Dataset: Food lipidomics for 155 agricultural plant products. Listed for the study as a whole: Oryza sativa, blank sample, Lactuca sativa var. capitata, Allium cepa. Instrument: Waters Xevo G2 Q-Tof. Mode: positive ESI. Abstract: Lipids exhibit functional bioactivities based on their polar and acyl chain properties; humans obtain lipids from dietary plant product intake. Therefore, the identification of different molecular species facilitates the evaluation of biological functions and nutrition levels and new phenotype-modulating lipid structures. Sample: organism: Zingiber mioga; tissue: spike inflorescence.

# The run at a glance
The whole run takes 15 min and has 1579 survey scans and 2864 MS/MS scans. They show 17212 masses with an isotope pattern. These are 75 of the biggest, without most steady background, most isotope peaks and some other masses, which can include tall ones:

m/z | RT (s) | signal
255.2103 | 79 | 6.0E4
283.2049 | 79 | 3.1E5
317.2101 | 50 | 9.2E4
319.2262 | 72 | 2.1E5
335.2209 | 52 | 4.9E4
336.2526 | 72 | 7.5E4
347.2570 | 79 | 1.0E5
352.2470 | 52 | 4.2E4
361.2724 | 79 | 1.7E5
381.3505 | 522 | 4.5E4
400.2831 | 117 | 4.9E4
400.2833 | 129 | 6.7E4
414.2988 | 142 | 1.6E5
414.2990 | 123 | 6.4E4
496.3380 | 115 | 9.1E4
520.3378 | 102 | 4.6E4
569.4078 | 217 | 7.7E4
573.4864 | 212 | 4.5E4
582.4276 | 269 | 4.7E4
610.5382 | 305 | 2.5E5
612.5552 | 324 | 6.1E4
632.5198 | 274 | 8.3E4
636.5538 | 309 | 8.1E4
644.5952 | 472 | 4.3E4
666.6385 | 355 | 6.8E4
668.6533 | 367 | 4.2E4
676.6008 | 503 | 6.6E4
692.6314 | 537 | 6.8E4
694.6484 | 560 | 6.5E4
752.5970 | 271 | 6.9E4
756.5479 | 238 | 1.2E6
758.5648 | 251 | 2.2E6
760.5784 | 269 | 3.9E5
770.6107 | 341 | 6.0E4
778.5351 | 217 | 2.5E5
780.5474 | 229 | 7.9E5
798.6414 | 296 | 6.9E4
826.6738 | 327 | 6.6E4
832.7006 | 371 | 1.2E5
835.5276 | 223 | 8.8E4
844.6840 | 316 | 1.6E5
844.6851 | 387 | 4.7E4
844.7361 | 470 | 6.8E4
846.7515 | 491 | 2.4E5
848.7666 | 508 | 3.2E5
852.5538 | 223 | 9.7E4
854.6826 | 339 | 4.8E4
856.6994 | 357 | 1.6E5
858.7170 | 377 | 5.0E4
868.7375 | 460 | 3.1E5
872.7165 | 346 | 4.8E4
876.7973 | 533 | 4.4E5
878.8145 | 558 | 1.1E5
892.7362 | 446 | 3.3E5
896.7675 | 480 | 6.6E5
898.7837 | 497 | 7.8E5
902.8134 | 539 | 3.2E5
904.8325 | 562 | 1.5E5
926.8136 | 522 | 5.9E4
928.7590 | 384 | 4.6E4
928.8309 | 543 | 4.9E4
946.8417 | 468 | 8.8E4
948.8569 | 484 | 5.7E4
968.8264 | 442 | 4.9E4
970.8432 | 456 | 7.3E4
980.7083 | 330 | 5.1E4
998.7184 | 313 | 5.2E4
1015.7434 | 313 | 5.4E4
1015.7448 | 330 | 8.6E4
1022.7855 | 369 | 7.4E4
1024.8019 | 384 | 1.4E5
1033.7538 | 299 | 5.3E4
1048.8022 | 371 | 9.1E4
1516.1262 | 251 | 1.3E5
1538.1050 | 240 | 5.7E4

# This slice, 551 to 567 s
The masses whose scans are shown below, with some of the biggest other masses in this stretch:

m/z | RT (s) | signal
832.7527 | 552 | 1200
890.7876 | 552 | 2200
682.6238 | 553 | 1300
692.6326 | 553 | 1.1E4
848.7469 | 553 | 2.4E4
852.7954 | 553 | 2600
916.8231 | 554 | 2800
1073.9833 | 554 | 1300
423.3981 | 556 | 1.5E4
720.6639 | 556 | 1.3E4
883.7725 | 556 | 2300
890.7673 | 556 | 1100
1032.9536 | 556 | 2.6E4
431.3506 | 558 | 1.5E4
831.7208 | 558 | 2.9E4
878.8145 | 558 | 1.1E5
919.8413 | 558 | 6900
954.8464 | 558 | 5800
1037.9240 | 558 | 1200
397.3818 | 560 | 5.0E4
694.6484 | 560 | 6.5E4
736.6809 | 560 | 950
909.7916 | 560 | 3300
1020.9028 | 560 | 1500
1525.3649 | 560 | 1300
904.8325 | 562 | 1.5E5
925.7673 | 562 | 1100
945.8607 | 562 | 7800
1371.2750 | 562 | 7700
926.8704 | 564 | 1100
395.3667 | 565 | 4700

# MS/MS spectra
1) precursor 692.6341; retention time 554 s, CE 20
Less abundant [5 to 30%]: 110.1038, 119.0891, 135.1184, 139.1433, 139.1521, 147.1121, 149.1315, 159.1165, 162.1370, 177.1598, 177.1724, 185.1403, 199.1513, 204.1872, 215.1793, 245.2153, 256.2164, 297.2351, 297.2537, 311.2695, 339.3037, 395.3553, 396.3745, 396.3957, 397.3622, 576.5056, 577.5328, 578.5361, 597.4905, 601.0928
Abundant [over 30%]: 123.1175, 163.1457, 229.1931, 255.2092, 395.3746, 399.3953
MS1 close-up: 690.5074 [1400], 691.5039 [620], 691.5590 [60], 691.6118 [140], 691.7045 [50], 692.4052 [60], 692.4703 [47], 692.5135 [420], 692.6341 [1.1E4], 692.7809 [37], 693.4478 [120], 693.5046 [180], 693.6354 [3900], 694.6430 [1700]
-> Best ion formula, uncertain: C47H82NO2+. A better scan would help confirm this.

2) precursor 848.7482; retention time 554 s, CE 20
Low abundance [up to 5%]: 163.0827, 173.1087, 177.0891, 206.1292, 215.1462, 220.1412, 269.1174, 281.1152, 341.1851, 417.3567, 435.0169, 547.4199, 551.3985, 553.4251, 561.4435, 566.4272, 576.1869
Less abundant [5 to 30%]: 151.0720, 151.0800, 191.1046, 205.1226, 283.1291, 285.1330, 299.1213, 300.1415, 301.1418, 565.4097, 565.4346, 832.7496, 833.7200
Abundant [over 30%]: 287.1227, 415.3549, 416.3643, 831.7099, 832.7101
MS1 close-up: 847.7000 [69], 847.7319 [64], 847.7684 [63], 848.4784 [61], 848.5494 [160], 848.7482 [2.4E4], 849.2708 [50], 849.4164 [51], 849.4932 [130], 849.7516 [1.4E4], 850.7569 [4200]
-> Best ion formula, uncertain: C56H98NO4+. A better scan would help confirm this.

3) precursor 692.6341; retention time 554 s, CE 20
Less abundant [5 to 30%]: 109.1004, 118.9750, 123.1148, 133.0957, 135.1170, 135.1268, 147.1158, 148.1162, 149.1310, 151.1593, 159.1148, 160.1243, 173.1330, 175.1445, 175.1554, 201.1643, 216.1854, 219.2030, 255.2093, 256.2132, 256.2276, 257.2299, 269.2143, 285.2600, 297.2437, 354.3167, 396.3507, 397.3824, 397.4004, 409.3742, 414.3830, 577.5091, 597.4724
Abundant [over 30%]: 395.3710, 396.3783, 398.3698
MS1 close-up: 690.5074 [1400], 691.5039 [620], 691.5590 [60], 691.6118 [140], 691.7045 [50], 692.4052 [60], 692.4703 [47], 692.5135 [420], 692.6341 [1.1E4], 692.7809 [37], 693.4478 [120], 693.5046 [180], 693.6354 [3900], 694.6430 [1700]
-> Ion formula C47H82NO2+; adduct and structure open. A better scan would help confirm this.

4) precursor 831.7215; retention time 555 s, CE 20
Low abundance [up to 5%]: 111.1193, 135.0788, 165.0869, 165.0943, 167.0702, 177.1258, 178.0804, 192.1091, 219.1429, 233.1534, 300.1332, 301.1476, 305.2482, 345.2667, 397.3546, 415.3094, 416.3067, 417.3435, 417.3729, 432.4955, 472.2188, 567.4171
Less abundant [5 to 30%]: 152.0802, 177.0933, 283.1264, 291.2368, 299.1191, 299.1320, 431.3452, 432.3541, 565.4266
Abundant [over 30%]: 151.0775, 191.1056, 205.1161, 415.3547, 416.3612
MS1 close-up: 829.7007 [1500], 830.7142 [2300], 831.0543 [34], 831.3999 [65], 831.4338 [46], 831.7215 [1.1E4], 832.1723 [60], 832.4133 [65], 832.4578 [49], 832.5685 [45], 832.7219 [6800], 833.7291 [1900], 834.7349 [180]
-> Best ion formula, uncertain: C56H95O4+. This ion alone may not settle the call.

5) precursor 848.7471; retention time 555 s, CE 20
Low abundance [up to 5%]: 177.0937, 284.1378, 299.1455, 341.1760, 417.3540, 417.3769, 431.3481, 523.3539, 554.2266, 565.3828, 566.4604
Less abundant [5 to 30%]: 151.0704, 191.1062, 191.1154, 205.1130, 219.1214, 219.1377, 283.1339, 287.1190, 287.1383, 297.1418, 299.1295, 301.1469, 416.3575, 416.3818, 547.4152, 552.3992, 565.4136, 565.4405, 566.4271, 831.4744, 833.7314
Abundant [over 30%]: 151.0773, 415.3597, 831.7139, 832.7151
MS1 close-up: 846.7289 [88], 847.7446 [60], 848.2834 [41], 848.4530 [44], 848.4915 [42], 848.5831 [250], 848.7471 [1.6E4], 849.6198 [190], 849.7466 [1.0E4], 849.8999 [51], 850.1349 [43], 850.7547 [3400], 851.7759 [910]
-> Best ion formula, uncertain: C56H98NO4+. A better scan would help confirm this.

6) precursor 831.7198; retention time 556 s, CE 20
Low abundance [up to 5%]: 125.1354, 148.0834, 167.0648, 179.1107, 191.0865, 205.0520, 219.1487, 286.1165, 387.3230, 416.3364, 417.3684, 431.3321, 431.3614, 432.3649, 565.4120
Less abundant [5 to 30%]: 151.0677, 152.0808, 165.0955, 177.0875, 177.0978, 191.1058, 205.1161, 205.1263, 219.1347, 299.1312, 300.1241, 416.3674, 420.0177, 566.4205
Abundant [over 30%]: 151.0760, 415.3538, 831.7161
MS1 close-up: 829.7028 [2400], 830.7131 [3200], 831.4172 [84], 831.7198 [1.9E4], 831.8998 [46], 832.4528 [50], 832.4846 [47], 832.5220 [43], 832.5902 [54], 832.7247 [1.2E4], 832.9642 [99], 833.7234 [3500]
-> Best ion formula, uncertain: C56H95O4+. This ion alone may not settle the call.

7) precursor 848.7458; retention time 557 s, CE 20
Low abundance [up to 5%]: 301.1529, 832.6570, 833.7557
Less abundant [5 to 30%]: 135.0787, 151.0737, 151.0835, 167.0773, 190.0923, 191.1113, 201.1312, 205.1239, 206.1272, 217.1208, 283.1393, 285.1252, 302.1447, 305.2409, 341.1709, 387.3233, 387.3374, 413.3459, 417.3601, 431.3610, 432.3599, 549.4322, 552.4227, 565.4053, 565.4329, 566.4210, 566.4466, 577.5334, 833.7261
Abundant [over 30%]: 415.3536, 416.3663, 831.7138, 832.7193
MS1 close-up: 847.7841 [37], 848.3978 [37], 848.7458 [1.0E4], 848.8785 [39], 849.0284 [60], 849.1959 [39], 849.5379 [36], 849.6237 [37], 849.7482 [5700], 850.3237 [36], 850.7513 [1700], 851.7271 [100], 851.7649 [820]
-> Best ion formula, uncertain: C56H98NO4+. A better scan would help confirm this.

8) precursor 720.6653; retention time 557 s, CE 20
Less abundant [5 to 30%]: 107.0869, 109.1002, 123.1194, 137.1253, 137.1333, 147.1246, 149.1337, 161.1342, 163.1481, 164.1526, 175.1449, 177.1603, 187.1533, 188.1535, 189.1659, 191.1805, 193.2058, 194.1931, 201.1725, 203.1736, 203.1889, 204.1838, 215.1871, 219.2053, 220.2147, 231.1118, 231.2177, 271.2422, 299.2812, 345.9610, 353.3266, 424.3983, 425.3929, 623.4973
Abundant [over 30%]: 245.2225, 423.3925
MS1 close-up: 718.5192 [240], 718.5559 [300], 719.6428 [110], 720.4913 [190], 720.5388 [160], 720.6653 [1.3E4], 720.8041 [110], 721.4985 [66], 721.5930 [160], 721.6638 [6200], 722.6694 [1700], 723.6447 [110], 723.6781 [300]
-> Ion formula C49H86NO2+; adduct and structure open. A better scan would help confirm this. Some main peaks are unassigned, so the spectrum may be mixed.

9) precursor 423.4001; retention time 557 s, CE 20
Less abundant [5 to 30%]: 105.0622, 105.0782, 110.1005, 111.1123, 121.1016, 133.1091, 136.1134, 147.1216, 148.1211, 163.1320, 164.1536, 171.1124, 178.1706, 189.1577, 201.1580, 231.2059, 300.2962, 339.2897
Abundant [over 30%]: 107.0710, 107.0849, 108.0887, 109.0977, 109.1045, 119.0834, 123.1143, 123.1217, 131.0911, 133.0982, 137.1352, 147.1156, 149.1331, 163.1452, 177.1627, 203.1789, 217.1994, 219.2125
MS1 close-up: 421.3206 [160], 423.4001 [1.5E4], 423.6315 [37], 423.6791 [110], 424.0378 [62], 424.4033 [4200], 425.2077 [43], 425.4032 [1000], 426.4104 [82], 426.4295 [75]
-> Small ions: 163.1320 C8H19O3+, 149.1331 C11H17+, 121.1016 C9H13+, 107.0849 C8H11+, 107.0710 C4H11O3+.

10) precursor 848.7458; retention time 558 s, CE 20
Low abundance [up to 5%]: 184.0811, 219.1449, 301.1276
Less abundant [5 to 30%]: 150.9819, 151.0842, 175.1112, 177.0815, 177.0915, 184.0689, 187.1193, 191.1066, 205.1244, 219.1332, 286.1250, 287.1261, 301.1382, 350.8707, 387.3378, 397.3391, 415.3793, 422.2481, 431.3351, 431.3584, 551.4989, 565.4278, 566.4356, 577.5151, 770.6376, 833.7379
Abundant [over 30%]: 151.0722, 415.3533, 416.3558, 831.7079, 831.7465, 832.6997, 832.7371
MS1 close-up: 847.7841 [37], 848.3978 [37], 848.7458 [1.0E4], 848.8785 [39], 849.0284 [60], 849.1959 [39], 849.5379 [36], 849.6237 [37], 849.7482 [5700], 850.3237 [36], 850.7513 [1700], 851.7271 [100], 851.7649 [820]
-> Best ion formula, uncertain: C56H98NO4+. A better scan would help confirm this.

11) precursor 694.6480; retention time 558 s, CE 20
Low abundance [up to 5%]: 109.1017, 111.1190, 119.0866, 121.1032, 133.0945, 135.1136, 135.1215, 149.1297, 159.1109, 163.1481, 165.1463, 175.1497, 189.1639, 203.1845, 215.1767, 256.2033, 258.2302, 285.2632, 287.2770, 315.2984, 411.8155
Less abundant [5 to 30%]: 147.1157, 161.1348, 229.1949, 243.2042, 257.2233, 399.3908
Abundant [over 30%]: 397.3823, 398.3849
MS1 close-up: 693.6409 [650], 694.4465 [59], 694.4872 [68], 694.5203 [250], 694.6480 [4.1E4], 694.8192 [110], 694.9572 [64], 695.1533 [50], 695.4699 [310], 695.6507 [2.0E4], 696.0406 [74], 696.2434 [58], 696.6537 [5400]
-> C47H84NO2+; most likely C47H80O2 as [M+NH4]+. No structure assigned. Estimated probability 0.92. Likely class: Steroids and steroid derivatives. A better scan would help confirm this.
Fragment ions:
  397.3823 = C29H49+
  229.1949 = C17H25+
  109.1017 = C8H13+

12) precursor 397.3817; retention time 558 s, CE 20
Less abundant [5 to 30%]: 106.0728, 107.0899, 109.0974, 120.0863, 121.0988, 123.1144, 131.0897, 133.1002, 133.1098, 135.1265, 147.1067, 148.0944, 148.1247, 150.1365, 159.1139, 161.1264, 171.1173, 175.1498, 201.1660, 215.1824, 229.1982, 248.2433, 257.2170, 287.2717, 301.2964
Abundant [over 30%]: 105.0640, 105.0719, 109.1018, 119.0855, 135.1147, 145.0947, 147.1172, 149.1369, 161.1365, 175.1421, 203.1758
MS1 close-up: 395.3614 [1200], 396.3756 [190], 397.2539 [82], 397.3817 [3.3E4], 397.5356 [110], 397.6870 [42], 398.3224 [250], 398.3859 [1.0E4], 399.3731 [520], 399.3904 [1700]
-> Elutes with scan 11, whose fragments include this mass, so it may be a piece broken off in the ion source. Going by this scan only: Best ion formula, uncertain: C29H49+. Some main peaks are unassigned, so the spectrum may be mixed.

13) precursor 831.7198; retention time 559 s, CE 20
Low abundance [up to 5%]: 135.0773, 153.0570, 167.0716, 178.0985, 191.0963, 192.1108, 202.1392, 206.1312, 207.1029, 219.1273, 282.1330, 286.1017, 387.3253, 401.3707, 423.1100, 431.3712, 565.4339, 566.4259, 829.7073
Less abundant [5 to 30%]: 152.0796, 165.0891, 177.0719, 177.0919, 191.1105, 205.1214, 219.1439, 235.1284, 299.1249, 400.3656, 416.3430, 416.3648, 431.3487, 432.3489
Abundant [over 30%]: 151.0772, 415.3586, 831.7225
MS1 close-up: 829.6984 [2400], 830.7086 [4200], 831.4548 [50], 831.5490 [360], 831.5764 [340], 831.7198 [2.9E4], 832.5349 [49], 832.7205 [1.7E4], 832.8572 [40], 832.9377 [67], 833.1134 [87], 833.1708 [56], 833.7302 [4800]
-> Best ion formula, uncertain: C56H95O4+. This ion alone may not settle the call. Estimated probability 0.53.
Fragment ions:
  831.7225 = precursor
  415.3586 = C28H47O2+
  205.1214 = C13H17O2+
  177.0919 = C11H13O2+

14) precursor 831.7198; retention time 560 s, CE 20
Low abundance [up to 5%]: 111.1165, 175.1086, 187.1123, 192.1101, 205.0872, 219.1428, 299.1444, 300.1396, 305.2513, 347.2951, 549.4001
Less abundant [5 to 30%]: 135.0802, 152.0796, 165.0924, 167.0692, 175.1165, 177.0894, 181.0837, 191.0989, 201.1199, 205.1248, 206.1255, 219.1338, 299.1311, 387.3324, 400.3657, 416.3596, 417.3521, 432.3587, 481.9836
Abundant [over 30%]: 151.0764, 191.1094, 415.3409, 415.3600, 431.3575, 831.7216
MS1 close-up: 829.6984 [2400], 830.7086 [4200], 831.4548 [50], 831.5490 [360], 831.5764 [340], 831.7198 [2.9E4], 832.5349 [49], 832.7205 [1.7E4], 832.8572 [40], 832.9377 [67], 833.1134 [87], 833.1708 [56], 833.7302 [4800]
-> Best ion formula, uncertain: C56H95O4+. This ion alone may not settle the call.

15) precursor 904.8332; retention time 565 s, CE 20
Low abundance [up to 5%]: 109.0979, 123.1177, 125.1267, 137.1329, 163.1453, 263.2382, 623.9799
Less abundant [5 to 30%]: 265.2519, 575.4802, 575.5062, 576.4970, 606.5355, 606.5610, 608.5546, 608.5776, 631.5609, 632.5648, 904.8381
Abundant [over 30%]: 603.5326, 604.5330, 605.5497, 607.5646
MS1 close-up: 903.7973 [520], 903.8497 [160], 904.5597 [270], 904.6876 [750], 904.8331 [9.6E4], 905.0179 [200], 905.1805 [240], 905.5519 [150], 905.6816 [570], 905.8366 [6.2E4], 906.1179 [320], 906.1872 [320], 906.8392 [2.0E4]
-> Ion formula C57H110NO6+; adduct and structure open. Estimated probability 1.00. Likely class: Glycerolipids.
Fragment ions:
  904.8381 = precursor
  632.5648 = C40H74NO4+
  607.5646 = C39H75O4+
  605.5497 = C39H73O4+
  603.5326 = C39H71O4+
  576.4970 = C36H66NO4+
  575.5062 = C37H67O4+
  265.2519 = C18H33O+

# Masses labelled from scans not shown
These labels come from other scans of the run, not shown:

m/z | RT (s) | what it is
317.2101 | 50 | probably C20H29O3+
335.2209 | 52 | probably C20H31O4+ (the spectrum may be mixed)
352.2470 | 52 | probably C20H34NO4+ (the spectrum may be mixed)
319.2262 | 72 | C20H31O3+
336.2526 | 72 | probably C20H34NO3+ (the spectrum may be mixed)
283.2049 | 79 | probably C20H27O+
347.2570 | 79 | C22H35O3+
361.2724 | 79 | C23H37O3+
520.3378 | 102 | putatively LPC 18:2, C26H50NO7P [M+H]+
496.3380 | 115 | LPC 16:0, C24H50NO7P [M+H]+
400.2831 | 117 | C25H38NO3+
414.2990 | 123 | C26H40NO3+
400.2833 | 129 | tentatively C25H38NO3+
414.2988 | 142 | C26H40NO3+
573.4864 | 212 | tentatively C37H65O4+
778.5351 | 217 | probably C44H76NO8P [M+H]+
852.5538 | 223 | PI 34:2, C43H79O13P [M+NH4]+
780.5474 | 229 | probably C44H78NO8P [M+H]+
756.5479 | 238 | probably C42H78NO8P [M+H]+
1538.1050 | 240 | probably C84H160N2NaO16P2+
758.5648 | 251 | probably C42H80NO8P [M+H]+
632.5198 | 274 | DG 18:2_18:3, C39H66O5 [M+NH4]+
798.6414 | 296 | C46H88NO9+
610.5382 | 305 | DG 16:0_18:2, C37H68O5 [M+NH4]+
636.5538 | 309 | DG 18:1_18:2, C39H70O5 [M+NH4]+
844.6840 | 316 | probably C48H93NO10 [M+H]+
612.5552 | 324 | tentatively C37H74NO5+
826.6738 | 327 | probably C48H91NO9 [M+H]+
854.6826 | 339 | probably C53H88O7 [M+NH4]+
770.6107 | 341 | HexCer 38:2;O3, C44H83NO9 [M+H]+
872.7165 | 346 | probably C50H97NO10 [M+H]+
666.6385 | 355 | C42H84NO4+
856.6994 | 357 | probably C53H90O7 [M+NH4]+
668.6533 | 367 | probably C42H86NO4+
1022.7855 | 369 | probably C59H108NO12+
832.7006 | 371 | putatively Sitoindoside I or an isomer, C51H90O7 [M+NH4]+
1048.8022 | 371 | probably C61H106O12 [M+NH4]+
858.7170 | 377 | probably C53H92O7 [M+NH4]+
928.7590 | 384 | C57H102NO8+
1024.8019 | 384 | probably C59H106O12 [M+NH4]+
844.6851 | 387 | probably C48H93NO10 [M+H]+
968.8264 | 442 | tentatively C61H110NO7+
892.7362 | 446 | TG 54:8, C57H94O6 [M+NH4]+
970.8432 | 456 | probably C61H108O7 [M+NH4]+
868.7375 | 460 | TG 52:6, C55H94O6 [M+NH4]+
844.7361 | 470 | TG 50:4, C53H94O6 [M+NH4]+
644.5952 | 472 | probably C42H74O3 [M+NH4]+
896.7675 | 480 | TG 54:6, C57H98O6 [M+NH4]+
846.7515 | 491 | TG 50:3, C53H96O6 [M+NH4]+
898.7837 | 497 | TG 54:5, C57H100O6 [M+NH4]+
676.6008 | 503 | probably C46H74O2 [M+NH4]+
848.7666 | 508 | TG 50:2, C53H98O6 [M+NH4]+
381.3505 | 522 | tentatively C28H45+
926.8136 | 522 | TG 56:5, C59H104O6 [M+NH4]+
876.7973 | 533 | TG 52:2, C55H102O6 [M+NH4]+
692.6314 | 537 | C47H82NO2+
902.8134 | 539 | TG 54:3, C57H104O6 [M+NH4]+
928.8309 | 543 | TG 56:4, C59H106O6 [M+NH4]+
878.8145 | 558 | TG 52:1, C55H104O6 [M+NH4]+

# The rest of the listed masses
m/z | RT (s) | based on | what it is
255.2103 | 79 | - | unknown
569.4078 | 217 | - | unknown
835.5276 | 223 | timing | probably [M+H]+ of the molecule that gives 852.5538 (PI 34:2)
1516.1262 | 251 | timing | probably [2M+H]+ of the molecule that gives 758.5648 (C42H80NO8P)
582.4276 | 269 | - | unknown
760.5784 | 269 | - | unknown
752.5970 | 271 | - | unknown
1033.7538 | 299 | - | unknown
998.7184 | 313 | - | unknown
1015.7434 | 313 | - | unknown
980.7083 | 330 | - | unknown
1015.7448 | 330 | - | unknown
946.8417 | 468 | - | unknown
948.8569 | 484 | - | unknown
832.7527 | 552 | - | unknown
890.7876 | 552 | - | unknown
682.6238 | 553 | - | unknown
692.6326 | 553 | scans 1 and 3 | tentatively C47H82NO2+
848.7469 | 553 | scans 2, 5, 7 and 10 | tentatively C56H98NO4+
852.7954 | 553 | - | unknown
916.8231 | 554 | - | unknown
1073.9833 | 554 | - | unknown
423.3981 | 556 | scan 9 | unknown
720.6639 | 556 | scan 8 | probably C49H86NO2+ (the spectrum may be mixed)
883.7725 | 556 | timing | probably [M+Na]+ of the molecule that gives 878.8145 (TG 52:1)
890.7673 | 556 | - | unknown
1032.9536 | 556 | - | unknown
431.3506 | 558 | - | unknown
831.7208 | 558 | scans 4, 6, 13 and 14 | tentatively C56H95O4+
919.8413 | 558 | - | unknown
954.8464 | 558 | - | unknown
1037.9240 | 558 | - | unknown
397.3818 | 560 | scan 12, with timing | C29H49+, probably an in-source fragment of the molecule that gives 694.6484 (C47H80O2)
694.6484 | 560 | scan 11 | probably C47H80O2 [M+NH4]+
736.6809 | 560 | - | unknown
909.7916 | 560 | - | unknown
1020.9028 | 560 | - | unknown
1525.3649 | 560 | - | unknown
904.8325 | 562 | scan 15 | C57H110NO6+
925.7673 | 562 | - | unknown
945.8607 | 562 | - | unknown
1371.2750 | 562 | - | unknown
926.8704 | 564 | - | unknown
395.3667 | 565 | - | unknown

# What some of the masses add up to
- At 223 s, 2 masses probably come from one molecule, PI 34:2 (C43H79O13P): 852.5538 [M+NH4]+ and 835.5276 [M+H]+.
- At 251 s, 2 masses probably come from one molecule, C42H80NO8P: 758.5648 [M+H]+ and 1516.1262 [2M+H]+.
- At 558 s, 2 masses probably come from one molecule, TG 52:1 (C55H104O6): 878.8145 [M+NH4]+ and 883.7725 [M+Na]+.
- At 560 s, 2 masses probably come from one molecule, C47H80O2: 694.6484 [M+NH4]+ and 397.3818 fragment.